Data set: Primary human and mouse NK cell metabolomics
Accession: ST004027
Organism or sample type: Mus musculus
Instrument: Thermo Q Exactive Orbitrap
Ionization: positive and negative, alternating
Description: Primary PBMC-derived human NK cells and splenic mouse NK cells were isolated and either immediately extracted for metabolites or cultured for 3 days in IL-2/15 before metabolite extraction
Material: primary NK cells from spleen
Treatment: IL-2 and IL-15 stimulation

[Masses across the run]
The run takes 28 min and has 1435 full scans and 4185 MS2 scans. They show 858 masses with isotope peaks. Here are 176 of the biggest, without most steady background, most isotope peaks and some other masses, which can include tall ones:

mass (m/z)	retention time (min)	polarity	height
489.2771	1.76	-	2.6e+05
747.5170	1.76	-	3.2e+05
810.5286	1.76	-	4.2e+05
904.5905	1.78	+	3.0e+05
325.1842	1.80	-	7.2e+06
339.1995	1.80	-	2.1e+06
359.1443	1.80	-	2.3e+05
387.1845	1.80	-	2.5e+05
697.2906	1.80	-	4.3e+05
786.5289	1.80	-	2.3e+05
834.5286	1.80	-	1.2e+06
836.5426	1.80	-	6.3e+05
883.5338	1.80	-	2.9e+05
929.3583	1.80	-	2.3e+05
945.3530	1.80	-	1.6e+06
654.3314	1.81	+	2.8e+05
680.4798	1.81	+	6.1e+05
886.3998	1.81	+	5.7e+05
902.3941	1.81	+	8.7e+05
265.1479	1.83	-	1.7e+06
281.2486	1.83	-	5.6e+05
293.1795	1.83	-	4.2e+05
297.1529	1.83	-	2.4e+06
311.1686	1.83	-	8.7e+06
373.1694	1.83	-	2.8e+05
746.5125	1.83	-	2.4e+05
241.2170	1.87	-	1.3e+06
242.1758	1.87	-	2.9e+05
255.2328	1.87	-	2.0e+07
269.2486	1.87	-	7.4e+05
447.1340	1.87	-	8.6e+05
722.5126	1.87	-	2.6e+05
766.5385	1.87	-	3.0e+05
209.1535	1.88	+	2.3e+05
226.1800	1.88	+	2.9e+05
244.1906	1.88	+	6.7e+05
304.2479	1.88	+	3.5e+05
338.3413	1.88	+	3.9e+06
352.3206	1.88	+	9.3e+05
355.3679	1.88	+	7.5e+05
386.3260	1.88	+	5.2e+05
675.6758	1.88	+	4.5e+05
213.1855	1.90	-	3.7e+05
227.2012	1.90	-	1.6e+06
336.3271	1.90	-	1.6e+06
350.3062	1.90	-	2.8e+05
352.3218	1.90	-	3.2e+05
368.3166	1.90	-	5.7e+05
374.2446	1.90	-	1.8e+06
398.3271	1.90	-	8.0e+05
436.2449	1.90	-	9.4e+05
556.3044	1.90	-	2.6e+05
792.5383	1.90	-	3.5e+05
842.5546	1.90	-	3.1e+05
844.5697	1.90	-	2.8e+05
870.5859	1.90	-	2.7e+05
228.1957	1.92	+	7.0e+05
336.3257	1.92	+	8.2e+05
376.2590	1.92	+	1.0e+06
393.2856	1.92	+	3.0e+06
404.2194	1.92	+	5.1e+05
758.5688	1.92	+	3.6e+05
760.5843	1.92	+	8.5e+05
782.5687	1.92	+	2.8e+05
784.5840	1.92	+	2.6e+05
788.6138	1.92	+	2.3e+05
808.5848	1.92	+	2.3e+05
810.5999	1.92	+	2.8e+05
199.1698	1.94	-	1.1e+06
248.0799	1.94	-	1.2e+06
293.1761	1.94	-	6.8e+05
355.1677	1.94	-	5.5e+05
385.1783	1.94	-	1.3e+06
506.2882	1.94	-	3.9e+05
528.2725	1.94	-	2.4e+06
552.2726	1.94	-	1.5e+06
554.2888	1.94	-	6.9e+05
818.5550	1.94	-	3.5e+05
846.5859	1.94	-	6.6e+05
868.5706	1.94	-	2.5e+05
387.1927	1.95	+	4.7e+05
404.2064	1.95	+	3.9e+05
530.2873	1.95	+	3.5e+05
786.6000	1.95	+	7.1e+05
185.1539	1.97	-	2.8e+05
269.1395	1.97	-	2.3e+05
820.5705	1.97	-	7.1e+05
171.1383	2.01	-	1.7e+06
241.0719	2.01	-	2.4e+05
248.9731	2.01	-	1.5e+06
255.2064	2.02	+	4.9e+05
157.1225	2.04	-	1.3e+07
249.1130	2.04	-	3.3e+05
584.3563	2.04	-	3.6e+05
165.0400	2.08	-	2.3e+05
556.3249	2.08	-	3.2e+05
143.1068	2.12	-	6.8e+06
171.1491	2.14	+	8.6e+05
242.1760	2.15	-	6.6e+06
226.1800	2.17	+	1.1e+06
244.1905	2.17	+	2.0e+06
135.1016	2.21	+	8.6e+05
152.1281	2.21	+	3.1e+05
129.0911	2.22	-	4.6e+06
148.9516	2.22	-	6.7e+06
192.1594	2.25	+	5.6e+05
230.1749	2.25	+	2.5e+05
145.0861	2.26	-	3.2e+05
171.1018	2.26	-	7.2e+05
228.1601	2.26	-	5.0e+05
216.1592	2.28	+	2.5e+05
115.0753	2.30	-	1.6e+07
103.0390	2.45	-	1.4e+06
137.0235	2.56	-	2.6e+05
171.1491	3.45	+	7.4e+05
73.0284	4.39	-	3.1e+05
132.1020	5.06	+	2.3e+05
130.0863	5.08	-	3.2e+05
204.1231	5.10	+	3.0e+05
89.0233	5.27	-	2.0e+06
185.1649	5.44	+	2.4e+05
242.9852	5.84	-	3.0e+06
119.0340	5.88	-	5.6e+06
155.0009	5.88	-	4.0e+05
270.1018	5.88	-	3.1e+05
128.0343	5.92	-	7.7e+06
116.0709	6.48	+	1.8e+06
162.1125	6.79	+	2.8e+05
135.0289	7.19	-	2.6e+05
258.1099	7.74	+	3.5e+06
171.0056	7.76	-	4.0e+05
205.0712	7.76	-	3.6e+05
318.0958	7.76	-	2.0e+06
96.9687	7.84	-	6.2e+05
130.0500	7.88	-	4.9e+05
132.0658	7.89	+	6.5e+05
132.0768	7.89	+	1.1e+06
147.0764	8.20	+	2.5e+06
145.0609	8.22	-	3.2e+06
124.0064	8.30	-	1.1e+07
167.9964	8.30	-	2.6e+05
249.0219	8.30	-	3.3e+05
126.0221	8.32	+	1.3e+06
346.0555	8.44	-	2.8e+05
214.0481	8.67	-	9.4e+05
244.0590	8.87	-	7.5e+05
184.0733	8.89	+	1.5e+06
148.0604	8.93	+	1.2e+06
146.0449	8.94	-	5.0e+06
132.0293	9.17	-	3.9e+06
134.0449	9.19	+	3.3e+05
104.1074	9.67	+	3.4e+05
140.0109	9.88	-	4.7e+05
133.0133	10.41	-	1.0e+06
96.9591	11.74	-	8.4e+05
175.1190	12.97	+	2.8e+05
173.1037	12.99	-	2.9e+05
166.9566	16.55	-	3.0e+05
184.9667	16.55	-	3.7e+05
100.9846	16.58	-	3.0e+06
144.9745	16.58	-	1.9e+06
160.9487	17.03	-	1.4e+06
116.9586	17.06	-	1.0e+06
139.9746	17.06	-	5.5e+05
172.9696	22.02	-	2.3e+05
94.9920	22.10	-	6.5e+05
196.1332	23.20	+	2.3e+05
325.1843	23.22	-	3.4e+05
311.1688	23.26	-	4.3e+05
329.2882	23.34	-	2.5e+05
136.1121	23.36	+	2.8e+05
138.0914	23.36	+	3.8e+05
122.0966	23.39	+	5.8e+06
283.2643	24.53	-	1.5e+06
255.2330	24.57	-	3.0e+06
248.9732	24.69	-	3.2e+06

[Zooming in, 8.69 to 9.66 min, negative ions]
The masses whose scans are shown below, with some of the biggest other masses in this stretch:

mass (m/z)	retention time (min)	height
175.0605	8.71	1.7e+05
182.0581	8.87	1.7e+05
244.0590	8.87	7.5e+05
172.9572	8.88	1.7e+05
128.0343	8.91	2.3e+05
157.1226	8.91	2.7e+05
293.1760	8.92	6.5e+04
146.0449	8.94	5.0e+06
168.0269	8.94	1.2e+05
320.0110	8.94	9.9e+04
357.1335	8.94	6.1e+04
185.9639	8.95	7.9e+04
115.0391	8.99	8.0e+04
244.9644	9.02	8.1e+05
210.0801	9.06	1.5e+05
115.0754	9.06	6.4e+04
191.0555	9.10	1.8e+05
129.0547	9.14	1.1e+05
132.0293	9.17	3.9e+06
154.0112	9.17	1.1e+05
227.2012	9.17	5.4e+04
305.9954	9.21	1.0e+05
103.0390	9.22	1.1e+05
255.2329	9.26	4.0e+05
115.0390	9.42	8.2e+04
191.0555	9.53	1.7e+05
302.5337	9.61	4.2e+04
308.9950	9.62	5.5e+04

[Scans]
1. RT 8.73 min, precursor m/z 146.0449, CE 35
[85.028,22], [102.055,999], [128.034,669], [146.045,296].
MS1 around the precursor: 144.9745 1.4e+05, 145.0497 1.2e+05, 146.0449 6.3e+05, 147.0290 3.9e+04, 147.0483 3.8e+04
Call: Tentatively glutamic acid, NC(CCC(=O)O)C(=O)O (C5H9NO4, [M-H]-). Class: Carboxylic acids and derivatives.
Peak formulas, by exact mass:
  146.045 C5H8NO4- (precursor)
  128.034 C5H6NO3-
  102.055 C4H8NO2-
Candidates for C5H9NO4 [M-H]-, with the chance of each:
  glutamic acid, NC(CCC(=O)O)C(=O)O (64%)
  not listed (36%)

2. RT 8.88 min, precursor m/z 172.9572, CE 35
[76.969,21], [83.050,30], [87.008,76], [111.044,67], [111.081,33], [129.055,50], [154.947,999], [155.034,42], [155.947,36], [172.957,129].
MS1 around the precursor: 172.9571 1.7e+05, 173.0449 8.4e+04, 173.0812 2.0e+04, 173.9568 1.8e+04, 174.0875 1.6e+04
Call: Likely inorganic or metal-containing ion.

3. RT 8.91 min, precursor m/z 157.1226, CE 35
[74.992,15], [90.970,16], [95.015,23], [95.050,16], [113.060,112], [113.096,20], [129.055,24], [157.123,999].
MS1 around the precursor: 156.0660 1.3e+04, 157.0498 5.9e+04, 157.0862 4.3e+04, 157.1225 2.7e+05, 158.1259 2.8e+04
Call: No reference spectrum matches. Candidate ion formulas, none certain: C9H17O2- 0.57. Top candidate: [M-H]- of C9H18O2. If C9H17O2-: peaks explained: 113.060 C6H9O2-, 95.050 C6H7O-.

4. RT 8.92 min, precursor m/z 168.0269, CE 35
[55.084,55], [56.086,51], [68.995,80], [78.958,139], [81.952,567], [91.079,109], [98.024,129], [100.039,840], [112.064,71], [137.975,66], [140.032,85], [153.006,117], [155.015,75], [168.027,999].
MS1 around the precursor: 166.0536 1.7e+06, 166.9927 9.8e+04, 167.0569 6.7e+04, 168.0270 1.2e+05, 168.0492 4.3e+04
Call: Elutes with scan 1, and the two masses fit one molecule, C5H9NO4, as [M-H]- there and [M+Na-2H]- here. Likely glutamic acid, NC(CCC(=O)O)C(=O)O (C5H9NO4, [M+Na-2H]-). This ion alone may not settle the call.
Peak formulas, by exact mass:
  168.027 C5H7NNaO4- (precursor)
  140.032 C4H7NNaO3-
  68.995 CH2NaO2-

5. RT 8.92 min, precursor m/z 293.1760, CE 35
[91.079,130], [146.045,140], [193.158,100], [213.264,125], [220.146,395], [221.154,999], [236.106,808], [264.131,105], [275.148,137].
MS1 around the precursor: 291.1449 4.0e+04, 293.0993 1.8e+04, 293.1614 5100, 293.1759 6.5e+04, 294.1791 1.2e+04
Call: Ion C17H25O4-, likely [M-H]- of C17H26O4; structure open.
Peak formulas, by exact mass:
  221.154 C14H21O2-
  193.158 C13H21O-
Candidates for C17H26O4 [M-H]-, with the chance of each:
  CC(C)(C)C1=CC(O)(CCC(=O)O)C=C(C(C)(C)C)C1=O (33%)
  2-(3,5-ditert-butyl-4-hydroxyphenoxy)propanoic acid, CC(Oc1cc(C(C)(C)C)c(O)c(C(C)(C)C)c1)C(=O)O (10%)
  not listed (57%)

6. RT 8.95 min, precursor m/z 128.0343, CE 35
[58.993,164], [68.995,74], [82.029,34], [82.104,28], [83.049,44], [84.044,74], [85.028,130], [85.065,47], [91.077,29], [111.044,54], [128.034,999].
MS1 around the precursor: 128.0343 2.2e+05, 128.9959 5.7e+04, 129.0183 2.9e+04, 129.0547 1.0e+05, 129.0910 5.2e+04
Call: This mass peaks at the same time as that of scan 1, which has this ion among its fragments, so it may be a piece formed before the scan. From this scan alone: The ion is C5H6NO3-. This ion alone may not settle the call.

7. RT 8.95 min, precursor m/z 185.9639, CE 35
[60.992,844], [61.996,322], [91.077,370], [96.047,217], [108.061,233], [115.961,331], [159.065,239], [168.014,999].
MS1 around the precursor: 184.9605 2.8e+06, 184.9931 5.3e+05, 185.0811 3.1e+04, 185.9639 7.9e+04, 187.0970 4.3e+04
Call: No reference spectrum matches. Formula: undetermined.

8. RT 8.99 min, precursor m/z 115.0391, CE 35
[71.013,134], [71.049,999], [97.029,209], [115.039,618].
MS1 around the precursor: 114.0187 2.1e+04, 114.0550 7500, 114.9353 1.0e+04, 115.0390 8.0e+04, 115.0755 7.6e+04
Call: Ion C5H7O3-, likely [M-H]- of C5H8O3; structure open. The spectrum may be mixed.
Peak formulas, by exact mass:
  115.039 C5H7O3- (precursor)
  97.029 C5H5O2-
  71.049 C4H7O-
  71.013 C3H3O2-
Candidates for C5H8O3 [M-H]-, with the chance of each:
  5-oxopentanoate, O=CCCCC(=O)O (18%)
  Levulinic acid, CC(=O)CCC(=O)O (7%)
  4-hydroxypent-2-enoic acid, CC(O)C=CC(=O)O (6%)
  2-Methylacetoacetic acid, CC(=O)C(C)C(=O)O (4%)
  5-hydroxypent-4-enoic acid, O=C(O)CCC=CO (in silico) (3%)
  not listed (62%)

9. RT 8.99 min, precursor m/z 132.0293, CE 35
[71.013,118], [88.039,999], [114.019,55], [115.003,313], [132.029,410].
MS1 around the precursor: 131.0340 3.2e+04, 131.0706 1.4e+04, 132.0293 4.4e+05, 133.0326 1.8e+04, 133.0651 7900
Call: [M-H]- of C4H7NO4; probably Aspartic acid, NC(CC(=O)O)C(=O)O or a near isomer.
Peak formulas, by exact mass:
  132.029 C4H6NO4- (precursor)
  115.003 C4H3O4-
  114.019 C4H4NO3-
  88.039 C3H6NO2-
  71.013 C3H3O2-
Candidates for C4H7NO4 [M-H]-, with the chance of each:
  Aspartic acid, NC(CC(=O)O)C(=O)O (41%)
  not listed (59%)

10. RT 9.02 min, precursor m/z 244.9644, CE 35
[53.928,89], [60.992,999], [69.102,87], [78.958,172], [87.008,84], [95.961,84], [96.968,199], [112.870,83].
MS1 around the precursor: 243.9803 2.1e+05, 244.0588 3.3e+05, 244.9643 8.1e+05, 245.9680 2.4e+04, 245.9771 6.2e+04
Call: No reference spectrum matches. Candidate ion formulas, none certain: C4H7O8P2- 0.26.

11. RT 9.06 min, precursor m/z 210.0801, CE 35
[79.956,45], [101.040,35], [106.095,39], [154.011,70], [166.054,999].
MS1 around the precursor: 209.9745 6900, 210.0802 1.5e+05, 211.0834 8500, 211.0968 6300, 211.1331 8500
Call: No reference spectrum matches. Candidate ion formulas, none certain: C7H16NO4S- 0.44.

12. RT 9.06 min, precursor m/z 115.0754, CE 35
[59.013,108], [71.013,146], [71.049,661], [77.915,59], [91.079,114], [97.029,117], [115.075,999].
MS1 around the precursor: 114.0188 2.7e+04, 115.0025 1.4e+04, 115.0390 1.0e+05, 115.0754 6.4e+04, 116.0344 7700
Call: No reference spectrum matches. Candidate ion formulas, none certain: C6H11O2- 0.48. Low-mass fragments fit 71.013 C3H3O2-, 59.013 C2H3O2-. The spectrum may be mixed.

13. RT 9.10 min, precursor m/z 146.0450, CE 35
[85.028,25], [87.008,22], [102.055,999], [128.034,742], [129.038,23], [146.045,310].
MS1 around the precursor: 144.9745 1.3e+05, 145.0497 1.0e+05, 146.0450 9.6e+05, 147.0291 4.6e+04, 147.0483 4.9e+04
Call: Comes out with scan 4, and the two masses fit one molecule, C5H9NO4, as [M+Na-2H]- there and [M-H]- here. That would make the ion C5H8NO4-.
Peak formulas, by exact mass:
  146.045 C5H8NO4- (precursor)
  128.034 C5H6NO3-
  102.055 C4H8NO2-

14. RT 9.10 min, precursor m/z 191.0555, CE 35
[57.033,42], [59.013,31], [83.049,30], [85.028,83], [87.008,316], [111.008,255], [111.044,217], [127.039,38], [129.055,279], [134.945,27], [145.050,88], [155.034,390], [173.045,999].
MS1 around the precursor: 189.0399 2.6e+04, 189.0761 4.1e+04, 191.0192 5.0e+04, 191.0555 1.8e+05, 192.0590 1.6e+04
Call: Ion formula probably C7H11O6-.
Peak formulas, by exact mass:
  173.045 C7H9O5-
  155.034 C7H7O4-
  145.050 C6H9O4-
  129.055 C6H9O3-
  111.044 C6H7O2-
  111.008 C5H3O3-
  87.008 C3H3O3-
  85.028 C4H5O2-
  57.033 C3H5O-

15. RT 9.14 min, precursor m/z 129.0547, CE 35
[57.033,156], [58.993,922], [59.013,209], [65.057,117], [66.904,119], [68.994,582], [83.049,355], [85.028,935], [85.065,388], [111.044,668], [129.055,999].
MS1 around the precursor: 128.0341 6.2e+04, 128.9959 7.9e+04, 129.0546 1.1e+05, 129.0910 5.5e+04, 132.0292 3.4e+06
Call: Ion formula probably C6H9O3-. The spectrum may be mixed.
Peak formulas, by exact mass:
  129.055 C6H9O3- (precursor)
  111.044 C6H7O2-
  85.065 C5H9O-
  85.028 C4H5O2-
  83.049 C5H7O-
  59.013 C2H3O2-
  57.033 C3H5O-

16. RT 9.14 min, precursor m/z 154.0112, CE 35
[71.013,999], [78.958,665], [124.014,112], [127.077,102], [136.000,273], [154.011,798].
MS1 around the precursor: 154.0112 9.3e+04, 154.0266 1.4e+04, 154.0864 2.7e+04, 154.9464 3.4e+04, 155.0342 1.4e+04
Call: Appears at about the same time as scan 9, and together they fit one molecule, C4H7NO4, as [M-H]- there and [M+Na-2H]- here. Tentatively Aspartic acid, NC(CC(=O)O)C(=O)O (C4H7NO4, [M+Na-2H]-). Class: Carboxylic acids and derivatives. This ion alone may not settle the call.
Peak formulas, by exact mass:
  154.011 C4H5NNaO4- (precursor)
  136.000 C4H3NNaO3-

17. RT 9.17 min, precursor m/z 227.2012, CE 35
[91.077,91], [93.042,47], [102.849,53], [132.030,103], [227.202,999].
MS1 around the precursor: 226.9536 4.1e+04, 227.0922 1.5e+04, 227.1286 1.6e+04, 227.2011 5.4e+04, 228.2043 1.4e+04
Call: Ion formula probably C14H27O2-. The spectrum may be mixed.

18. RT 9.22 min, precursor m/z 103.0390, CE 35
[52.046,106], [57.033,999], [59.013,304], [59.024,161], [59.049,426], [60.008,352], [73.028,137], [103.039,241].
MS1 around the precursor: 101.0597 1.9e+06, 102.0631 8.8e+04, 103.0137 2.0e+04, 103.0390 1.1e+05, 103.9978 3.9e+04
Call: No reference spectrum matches. Formula: undetermined. Losses from the precursor: CH2O to 73.028, CO2 to 59.049, CH2O2 to 57.033. Low-mass fragments fit 73.028 C3H5O2-, 59.049 C3H7O-, 59.013 C2H3O2-, 57.033 C3H5O-.

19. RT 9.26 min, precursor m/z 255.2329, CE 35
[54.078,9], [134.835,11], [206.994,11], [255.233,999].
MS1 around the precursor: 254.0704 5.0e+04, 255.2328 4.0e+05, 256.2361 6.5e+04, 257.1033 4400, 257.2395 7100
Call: Ion formula probably C16H31O2-.

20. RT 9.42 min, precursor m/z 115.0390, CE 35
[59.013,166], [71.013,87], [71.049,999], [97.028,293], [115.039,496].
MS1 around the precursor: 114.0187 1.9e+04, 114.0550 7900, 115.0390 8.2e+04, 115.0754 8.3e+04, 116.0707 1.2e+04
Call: Ion C5H7O3-, likely [M-H]- of C5H8O3; structure open. The spectrum may be mixed.
Peak formulas, by exact mass:
  115.039 C5H7O3- (precursor)
  97.028 C5H5O2-
  71.049 C4H7O-
  71.013 C3H3O2-
  59.013 C2H3O2-
Candidates for C5H8O3 [M-H]-, with the chance of each:
  5-oxopentanoate, O=CCCCC(=O)O (18%)
  Levulinic acid, CC(=O)CCC(=O)O (7%)
  4-hydroxypent-2-enoic acid, CC(O)C=CC(=O)O (6%)
  2-Methylacetoacetic acid, CC(=O)C(C)C(=O)O (4%)
  5-hydroxypent-4-enoic acid, O=C(O)CCC=CO (in silico) (3%)
  not listed (62%)

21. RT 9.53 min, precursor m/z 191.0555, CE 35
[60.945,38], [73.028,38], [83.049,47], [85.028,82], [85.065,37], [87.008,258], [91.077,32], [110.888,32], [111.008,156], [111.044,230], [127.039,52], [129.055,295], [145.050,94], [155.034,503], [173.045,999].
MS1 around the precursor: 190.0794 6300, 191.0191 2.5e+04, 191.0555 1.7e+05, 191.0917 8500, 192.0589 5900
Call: Ion formula probably C7H11O6-.
Peak formulas, by exact mass:
  173.045 C7H9O5-
  155.034 C7H7O4-
  145.050 C6H9O4-
  129.055 C6H9O3-
  127.039 C6H7O3-
  111.044 C6H7O2-
  111.008 C5H3O3-
  87.008 C3H3O3-
  85.028 C4H5O2-
  83.049 C5H7O-

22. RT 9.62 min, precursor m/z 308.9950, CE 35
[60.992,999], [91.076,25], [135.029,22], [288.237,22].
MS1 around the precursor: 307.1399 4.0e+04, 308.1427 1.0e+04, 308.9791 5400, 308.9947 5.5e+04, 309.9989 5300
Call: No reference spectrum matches. Candidate ion formulas, none certain: C9H11O8P2- 0.25.

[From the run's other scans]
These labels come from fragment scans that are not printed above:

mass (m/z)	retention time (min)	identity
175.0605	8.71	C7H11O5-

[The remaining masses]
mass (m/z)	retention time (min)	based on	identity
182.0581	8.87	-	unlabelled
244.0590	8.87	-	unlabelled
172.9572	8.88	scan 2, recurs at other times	probably an inorganic or metal-containing ion (perhaps background, or a peak's tail)
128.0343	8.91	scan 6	probably C5H6NO3-
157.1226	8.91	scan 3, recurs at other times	unlabelled (perhaps background, or a peak's tail)
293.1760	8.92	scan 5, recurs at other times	probably C17H26O4 [M-H]- (perhaps background, or a peak's tail)
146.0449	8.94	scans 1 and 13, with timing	probably [M-H]- of the molecule that gives 168.0269 (likely glutamic acid)
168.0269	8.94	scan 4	likely glutamic acid, C5H9NO4 [M+Na-2H]-
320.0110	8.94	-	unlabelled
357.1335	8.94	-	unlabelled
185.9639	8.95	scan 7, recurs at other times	unlabelled (perhaps background, or a peak's tail)
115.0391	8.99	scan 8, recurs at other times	probably C5H8O3 [M-H]- (the spectrum may be mixed) (perhaps background, or a peak's tail)
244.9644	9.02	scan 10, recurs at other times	unlabelled (perhaps background, or a peak's tail)
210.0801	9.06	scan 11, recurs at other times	unlabelled (perhaps background, or a peak's tail)
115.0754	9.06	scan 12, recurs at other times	unlabelled (perhaps background, or a peak's tail)
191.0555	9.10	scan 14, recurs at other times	tentatively C7H11O6- (perhaps background, or a peak's tail)
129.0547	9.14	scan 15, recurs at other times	tentatively C6H9O3- (the spectrum may be mixed) (perhaps background, or a peak's tail)
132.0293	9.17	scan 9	likely Aspartic acid or an isomer, C4H7NO4 [M-H]-
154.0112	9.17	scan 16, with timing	probably [M+Na-2H]- of the molecule that gives 132.0293 (likely Aspartic acid or an isomer)
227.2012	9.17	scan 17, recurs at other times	tentatively C14H27O2- (the spectrum may be mixed) (perhaps background, or a peak's tail)
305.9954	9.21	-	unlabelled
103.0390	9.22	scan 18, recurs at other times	unlabelled (perhaps background, or a peak's tail)
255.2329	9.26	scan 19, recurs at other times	tentatively C16H31O2- (perhaps background, or a peak's tail)
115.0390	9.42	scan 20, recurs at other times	probably C5H8O3 [M-H]- (the spectrum may be mixed) (perhaps background, or a peak's tail)
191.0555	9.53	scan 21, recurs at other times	tentatively C7H11O6- (perhaps background, or a peak's tail)
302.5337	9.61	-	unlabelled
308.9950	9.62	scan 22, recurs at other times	unlabelled (perhaps background, or a peak's tail)

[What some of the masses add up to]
- At 8.94 min, 2 masses probably come from one molecule, likely glutamic acid (C5H9NO4): 168.0269 [M+Na-2H]- and 146.0449 [M-H]-.
- At 9.17 min, 2 masses probably come from one molecule, likely Aspartic acid or an isomer (C4H7NO4): 132.0293 [M-H]- and 154.0112 [M+Na-2H]-.